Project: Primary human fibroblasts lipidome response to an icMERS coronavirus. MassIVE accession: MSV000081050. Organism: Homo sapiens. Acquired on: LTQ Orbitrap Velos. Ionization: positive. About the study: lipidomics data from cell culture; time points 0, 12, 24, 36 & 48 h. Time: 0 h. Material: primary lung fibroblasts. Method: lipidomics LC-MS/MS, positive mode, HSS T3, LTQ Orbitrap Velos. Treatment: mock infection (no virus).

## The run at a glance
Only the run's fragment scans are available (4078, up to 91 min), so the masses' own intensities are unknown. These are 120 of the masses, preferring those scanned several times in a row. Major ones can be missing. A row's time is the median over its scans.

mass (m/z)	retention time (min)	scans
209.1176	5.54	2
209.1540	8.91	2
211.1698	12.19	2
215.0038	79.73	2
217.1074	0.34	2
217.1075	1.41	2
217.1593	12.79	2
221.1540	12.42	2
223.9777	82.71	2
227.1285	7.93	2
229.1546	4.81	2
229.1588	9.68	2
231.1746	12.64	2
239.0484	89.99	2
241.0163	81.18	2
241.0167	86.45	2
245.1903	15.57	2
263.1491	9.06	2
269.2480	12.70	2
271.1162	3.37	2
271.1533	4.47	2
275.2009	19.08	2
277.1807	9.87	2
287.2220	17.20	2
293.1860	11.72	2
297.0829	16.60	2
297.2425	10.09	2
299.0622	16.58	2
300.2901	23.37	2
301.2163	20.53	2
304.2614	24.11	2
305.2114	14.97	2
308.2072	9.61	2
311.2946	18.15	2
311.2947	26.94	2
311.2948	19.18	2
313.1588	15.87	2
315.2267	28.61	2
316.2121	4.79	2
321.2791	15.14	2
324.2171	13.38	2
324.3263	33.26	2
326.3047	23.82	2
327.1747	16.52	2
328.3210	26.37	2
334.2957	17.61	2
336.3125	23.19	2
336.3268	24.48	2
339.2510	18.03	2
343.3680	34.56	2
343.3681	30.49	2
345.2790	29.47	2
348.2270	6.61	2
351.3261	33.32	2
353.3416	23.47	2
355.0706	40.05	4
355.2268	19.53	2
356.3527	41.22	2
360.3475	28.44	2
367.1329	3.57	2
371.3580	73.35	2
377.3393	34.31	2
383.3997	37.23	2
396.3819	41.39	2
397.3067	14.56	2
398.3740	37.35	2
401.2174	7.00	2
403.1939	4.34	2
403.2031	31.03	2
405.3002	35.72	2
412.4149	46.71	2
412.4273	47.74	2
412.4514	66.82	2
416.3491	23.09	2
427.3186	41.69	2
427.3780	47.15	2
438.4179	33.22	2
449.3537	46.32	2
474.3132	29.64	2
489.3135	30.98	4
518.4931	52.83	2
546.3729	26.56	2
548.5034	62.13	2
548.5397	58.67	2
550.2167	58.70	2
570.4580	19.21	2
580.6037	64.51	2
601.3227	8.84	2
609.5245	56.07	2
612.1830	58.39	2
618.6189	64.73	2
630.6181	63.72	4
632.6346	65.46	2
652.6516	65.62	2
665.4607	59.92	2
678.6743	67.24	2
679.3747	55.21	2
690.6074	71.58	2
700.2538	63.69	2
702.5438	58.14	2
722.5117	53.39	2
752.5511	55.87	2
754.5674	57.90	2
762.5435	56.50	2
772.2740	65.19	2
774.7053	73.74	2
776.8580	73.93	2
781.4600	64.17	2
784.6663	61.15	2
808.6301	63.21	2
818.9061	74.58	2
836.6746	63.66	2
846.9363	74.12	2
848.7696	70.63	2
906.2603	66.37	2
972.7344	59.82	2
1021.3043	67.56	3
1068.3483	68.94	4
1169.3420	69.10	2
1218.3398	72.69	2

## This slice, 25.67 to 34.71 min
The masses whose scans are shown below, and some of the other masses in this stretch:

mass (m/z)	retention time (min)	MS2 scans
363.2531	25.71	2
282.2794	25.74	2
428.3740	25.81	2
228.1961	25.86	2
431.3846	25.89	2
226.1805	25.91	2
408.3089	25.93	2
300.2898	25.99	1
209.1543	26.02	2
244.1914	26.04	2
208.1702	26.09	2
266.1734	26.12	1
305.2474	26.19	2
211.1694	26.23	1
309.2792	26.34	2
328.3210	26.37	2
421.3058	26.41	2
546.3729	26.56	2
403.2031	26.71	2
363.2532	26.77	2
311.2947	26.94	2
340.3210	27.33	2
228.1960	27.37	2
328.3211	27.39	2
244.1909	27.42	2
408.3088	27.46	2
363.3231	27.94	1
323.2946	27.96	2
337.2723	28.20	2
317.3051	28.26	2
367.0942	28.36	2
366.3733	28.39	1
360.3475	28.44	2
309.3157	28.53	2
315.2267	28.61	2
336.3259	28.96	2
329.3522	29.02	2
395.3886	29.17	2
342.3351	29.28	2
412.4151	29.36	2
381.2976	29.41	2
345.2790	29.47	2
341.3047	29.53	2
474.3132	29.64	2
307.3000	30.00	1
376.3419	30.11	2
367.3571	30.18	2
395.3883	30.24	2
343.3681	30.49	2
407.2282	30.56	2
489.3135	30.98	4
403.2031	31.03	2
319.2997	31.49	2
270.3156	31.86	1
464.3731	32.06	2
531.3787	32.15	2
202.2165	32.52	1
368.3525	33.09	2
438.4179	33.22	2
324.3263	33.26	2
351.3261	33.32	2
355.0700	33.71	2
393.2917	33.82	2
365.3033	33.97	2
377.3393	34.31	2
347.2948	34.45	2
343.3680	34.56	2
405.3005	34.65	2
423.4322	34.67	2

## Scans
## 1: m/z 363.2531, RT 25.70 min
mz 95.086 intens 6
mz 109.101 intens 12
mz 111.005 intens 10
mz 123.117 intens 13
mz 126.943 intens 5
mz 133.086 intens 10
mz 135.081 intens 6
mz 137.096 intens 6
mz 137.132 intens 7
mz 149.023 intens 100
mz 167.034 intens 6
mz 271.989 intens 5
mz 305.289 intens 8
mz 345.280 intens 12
Ion C22H35O4+, likely [M+H]+ of C22H34O4; structure open.
Peaks:
- 95.086 C7H11+
- 109.101 C8H13+
- 123.117 C9H15+
- 135.081 C9H11O+
- 137.096 C9H13O+
- 137.132 C10H17+
- 149.023 C8H5O3+
- 167.034 C8H7O4+

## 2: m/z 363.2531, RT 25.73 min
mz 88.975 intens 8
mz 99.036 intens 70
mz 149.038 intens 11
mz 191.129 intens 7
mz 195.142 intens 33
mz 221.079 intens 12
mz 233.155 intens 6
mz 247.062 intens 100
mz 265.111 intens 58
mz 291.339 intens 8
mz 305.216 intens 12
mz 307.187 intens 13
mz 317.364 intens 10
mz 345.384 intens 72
The ion is C22H35O4+. A better scan would help confirm this. Much of the strong signal is not assigned to this ion.

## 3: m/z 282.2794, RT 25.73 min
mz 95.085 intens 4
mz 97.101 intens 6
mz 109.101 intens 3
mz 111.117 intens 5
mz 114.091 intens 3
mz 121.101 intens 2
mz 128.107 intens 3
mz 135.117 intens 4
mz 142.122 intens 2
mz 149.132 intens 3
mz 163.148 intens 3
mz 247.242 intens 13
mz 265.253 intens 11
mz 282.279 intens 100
A weak lead: FA 18:1 amide, C18H35NO, [M+H]+.
Peaks:
- 95.085 C7H11+
- 97.101 C7H13+
- 109.101 C8H13+
- 111.117 C8H15+
- 114.091 C6H12NO+
- 121.101 C9H13+
- 128.107 C7H14NO+
- 135.117 C10H15+
- 142.122 C8H16NO+
- 149.132 C11H17+
- 247.242 C18H31+
- 265.253 C18H33O+
- 282.279 C18H36NO+ (precursor)

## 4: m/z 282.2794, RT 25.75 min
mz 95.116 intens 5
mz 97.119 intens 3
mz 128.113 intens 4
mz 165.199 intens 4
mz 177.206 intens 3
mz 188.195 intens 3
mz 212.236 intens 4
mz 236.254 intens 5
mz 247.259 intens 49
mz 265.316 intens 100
Tentative composition C18H36NO+. Much of the strong signal is not assigned to this ion.

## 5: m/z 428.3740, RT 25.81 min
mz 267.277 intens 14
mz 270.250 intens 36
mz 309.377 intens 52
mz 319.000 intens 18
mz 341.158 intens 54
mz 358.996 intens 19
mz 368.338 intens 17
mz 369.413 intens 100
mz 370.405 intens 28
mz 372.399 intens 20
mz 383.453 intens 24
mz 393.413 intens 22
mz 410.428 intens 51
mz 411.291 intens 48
Tentative composition C25H50NO4+. Much of the strong signal is not assigned to this ion.

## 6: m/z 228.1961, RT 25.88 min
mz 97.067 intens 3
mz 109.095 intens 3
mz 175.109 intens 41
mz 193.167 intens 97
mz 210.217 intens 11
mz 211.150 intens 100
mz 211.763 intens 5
The ion is C13H26NO2+. Much of the strong signal is not assigned to this ion.

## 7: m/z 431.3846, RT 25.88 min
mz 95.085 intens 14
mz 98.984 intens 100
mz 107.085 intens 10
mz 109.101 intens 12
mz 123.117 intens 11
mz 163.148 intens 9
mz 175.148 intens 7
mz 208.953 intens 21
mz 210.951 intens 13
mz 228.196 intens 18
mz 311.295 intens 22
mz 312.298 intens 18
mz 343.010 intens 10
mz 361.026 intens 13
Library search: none. No formula scored well. Low-mass fragments fit 163.148 C12H19+, 123.117 C9H15+, 109.101 C8H13+, 107.085 C8H11+, 95.085 C7H11+.

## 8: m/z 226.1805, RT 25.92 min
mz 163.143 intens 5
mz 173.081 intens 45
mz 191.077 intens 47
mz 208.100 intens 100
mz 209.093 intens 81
The ion is C13H24NO2+. A better scan would help confirm this. Much of the strong signal is not assigned to this ion.

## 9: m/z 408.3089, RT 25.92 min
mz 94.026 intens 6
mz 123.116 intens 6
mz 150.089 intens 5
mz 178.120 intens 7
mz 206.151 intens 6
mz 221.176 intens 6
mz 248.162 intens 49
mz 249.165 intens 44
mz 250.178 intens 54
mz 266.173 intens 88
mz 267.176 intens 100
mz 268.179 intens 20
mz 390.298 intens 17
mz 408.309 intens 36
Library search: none. No formula scored well. Precursor loses H2O to 390.298. Low-mass fragments fit 123.116 C9H15+.

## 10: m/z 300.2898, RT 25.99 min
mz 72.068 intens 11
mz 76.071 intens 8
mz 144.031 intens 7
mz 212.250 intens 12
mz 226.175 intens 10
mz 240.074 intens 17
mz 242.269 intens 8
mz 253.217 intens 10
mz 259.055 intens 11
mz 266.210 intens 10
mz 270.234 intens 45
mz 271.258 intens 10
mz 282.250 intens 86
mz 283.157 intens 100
Tentative composition C18H38NO2+. Much of the strong signal is not assigned to this ion.

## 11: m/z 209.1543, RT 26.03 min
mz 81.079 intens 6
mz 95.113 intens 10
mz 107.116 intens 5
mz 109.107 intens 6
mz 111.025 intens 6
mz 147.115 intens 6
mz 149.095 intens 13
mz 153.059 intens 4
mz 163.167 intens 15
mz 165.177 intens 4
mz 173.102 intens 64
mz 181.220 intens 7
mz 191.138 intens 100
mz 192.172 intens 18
The ion is C13H21O2+. A better scan would help confirm this. Much of the strong signal is not assigned to this ion.

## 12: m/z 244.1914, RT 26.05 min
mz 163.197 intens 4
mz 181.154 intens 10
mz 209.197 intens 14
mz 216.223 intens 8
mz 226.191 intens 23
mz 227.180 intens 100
Tentative composition C13H26NO3+. A better scan would help confirm this. Much of the strong signal is not assigned to this ion.

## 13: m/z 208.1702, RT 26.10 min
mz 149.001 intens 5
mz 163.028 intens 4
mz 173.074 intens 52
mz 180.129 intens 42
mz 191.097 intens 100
The ion is C13H22NO+. A better scan would help confirm this. Much of the strong signal is not assigned to this ion.

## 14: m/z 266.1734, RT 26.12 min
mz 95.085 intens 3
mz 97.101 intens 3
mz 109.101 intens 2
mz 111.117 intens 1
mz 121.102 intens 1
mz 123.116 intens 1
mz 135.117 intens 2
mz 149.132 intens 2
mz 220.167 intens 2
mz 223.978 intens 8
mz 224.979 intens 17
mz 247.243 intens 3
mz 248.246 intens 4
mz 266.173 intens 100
Tentative composition C13H25NNaO3+. This ion alone may not settle the call.

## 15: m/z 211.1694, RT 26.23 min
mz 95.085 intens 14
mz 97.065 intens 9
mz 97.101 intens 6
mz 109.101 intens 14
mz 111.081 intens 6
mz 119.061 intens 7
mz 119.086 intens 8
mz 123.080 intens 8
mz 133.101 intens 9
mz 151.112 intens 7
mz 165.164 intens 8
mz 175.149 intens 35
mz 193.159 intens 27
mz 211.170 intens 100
Ion C13H23O2+, likely [M+H]+ of C13H22O2; structure open.
Peaks:
- 95.085 C7H11+
- 97.065 C6H9O+
- 97.101 C7H13+
- 109.101 C8H13+
- 111.081 C7H11O+
- 123.080 C8H11O+
- 133.101 C10H13+
- 151.112 C10H15O+
- 165.164 C12H21+
- 175.149 C13H19+
- 193.159 C13H21O+
- 211.170 C13H23O2+ (precursor)

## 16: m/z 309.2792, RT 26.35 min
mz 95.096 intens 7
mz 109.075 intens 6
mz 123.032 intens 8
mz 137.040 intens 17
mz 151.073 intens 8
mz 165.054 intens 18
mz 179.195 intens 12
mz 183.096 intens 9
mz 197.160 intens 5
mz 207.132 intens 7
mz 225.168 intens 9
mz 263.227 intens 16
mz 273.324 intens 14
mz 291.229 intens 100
The ion is C20H37O2+. A better scan would help confirm this. Much of the strong signal is not assigned to this ion.

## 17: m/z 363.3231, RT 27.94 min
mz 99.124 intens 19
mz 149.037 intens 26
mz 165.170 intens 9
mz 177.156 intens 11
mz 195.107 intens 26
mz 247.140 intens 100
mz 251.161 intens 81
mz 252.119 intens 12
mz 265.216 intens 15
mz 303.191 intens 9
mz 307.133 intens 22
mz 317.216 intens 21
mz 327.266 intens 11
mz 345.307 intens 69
Tentative composition C22H44NaO2+. A better scan would help confirm this. Much of the strong signal is not assigned to this ion.

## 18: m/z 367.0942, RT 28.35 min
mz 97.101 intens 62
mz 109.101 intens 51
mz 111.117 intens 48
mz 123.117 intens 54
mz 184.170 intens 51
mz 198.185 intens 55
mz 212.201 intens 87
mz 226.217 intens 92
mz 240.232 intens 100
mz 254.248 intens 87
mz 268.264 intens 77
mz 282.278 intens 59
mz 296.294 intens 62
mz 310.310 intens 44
Tentative composition C19H20KO5+.

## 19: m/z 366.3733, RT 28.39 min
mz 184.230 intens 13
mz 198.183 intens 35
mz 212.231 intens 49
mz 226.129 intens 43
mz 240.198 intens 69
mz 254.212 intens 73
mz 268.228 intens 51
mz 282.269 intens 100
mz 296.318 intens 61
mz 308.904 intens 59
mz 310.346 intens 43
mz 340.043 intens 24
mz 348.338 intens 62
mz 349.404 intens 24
The ion is C24H48NO+. A better scan would help confirm this. Much of the strong signal is not assigned to this ion.

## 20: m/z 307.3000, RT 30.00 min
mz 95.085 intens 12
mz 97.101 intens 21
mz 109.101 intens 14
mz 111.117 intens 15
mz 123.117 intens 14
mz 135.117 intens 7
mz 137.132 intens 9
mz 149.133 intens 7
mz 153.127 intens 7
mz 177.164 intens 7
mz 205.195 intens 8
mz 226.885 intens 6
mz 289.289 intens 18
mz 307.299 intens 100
The ion is C21H39O+.
Peaks:
- 95.085 C7H11+
- 97.101 C7H13+
- 109.101 C8H13+
- 111.117 C8H15+
- 123.117 C9H15+
- 135.117 C10H15+
- 137.132 C10H17+
- 149.133 C11H17+
- 153.127 C10H17O+
- 177.164 C13H21+
- 205.195 C15H25+
- 289.289 C21H37+
- 307.299 C21H39O+ (precursor)

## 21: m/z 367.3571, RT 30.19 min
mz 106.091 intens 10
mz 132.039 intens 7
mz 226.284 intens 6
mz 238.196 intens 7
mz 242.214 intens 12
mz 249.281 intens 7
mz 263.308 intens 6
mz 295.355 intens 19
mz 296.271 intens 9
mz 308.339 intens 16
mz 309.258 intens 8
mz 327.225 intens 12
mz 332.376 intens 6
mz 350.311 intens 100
Tentative composition C24H47O2+. Much of the strong signal is not assigned to this ion.

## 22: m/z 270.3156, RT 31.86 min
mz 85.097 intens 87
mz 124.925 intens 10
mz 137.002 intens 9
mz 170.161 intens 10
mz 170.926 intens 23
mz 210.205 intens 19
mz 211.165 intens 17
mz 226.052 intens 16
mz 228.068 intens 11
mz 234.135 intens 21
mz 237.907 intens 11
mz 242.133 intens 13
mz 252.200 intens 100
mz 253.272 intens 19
Tentative composition C18H40N+. Much of the strong signal is not assigned to this ion.

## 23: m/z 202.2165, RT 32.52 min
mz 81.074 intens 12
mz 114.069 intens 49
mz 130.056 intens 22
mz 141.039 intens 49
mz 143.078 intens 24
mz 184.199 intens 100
Tentative composition C12H28NO+. Much of the strong signal is not assigned to this ion.

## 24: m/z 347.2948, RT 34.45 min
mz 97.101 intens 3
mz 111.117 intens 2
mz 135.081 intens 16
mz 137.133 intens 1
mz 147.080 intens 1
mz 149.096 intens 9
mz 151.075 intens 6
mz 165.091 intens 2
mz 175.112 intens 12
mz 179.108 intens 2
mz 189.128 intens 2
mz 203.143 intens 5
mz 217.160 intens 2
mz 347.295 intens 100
The ion is C23H39O2+.
Peaks:
- 97.101 C7H13+
- 111.117 C8H15+
- 135.081 C9H11O+
- 137.133 C10H17+
- 147.080 C10H11O+
- 149.096 C10H13O+
- 151.075 C9H11O2+
- 165.091 C10H13O2+
- 175.112 C12H15O+
- 179.108 C11H15O2+
- 189.128 C13H17O+
- 203.143 C14H19O+
- 217.160 C15H21O+
- 347.295 C23H39O2+ (precursor)

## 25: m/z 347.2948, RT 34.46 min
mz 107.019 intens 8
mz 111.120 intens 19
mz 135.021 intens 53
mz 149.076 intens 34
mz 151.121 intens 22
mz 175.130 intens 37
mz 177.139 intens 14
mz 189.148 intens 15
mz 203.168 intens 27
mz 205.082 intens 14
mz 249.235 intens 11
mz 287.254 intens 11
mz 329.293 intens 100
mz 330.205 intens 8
The ion is C23H39O2+. A better scan would help confirm this. Much of the strong signal is not assigned to this ion.

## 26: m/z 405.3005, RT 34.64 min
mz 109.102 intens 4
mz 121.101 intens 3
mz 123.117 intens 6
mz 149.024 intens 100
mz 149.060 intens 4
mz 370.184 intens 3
Tentative composition C25H41O4+. Likely class: Benzene and substituted derivatives.
Peaks:
- 109.102 C8H13+
- 123.117 C9H15+
- 149.024 C8H5O3+

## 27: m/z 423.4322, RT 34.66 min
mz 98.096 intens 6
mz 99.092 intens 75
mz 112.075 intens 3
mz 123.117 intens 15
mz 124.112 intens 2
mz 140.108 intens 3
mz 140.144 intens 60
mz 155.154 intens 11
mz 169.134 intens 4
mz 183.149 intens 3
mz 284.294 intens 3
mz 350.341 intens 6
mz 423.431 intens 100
Tentatively N-(2,2,6,6-tetramethylpiperidin-4-yl)octadecanamide, CCCCCCCCCCCCCCCCCC(=O)NC1CC(C)(C)NC(C)(C)C1 or a related isomer (C27H54N2O, [M+H]+).
Peaks:
- 98.096 C6H12N+
- 99.092 C5H11N2+
- 112.075 C6H10NO+
- 123.117 C9H15+
- 140.144 C9H18N+
- 155.154 C9H19N2+
- 169.134 C9H17N2O+
- 183.149 C10H19N2O+
- 284.294 C18H38NO+
- 350.341 C23H44NO+
- 423.431 C27H55N2O+ (precursor)

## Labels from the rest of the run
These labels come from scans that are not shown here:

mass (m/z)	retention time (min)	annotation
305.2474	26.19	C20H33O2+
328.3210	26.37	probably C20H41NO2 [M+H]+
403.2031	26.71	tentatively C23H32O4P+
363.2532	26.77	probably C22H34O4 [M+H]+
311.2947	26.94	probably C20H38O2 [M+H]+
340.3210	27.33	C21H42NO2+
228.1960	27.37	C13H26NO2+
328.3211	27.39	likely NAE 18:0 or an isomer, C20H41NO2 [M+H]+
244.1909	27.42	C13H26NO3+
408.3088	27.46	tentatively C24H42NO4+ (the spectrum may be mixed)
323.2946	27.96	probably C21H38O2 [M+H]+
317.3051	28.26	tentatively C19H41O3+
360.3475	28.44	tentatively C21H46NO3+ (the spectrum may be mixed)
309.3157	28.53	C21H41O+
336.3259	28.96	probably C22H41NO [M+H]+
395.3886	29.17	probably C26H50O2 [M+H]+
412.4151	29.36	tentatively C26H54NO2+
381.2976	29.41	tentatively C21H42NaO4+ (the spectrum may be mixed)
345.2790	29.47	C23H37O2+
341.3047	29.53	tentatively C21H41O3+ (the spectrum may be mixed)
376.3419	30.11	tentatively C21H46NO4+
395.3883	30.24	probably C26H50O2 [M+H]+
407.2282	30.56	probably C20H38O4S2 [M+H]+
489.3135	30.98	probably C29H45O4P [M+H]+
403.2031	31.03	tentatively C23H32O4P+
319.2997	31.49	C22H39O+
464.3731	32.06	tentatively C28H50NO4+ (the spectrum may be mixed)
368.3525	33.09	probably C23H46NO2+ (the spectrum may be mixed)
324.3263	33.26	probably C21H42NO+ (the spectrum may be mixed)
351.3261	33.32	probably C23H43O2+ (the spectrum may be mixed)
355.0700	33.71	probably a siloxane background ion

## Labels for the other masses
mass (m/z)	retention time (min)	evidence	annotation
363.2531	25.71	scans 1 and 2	probably C22H34O4 [M+H]+
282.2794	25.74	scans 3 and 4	tentatively FA 18:1 amide, C18H35NO [M+H]+, usually a lab contaminant
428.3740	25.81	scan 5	tentatively C25H50NO4+ (the spectrum may be mixed)
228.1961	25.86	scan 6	probably C13H26NO2+ (the spectrum may be mixed)
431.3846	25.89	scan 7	unknown
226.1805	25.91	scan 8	probably C13H24NO2+ (the spectrum may be mixed)
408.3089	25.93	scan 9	unknown
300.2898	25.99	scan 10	tentatively C18H38NO2+ (the spectrum may be mixed)
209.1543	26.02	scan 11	probably C13H21O2+ (the spectrum may be mixed)
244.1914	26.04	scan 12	tentatively C13H26NO3+ (the spectrum may be mixed)
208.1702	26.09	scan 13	probably C13H22NO+ (the spectrum may be mixed)
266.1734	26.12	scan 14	tentatively C13H25NNaO3+
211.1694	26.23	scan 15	probably C13H22O2 [M+H]+
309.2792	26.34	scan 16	probably C20H37O2+ (the spectrum may be mixed)
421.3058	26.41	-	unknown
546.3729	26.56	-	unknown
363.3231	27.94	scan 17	tentatively C22H44NaO2+ (the spectrum may be mixed)
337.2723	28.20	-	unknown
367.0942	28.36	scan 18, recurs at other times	tentatively C19H20KO5+ (perhaps background, or a peak's tail)
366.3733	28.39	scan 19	probably C24H48NO+ (the spectrum may be mixed)
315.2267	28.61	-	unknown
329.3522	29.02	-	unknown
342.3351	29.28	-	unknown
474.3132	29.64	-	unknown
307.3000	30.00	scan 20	C21H39O+
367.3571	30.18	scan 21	tentatively C24H47O2+ (the spectrum may be mixed)
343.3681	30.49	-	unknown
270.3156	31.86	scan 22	tentatively C18H40N+ (the spectrum may be mixed)
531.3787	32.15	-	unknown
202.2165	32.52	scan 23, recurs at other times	tentatively C12H28NO+ (the spectrum may be mixed) (perhaps background, or a peak's tail)
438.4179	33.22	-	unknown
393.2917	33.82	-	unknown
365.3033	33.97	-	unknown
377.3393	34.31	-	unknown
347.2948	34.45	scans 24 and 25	C23H39O2+
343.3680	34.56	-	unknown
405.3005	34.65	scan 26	tentatively C25H41O4+
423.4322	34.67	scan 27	tentatively N-(2,2,6,6-tetramethylpiperidin-4-yl)octadecanamide or an isomer, C27H54N2O [M+H]+, usually a lab contaminant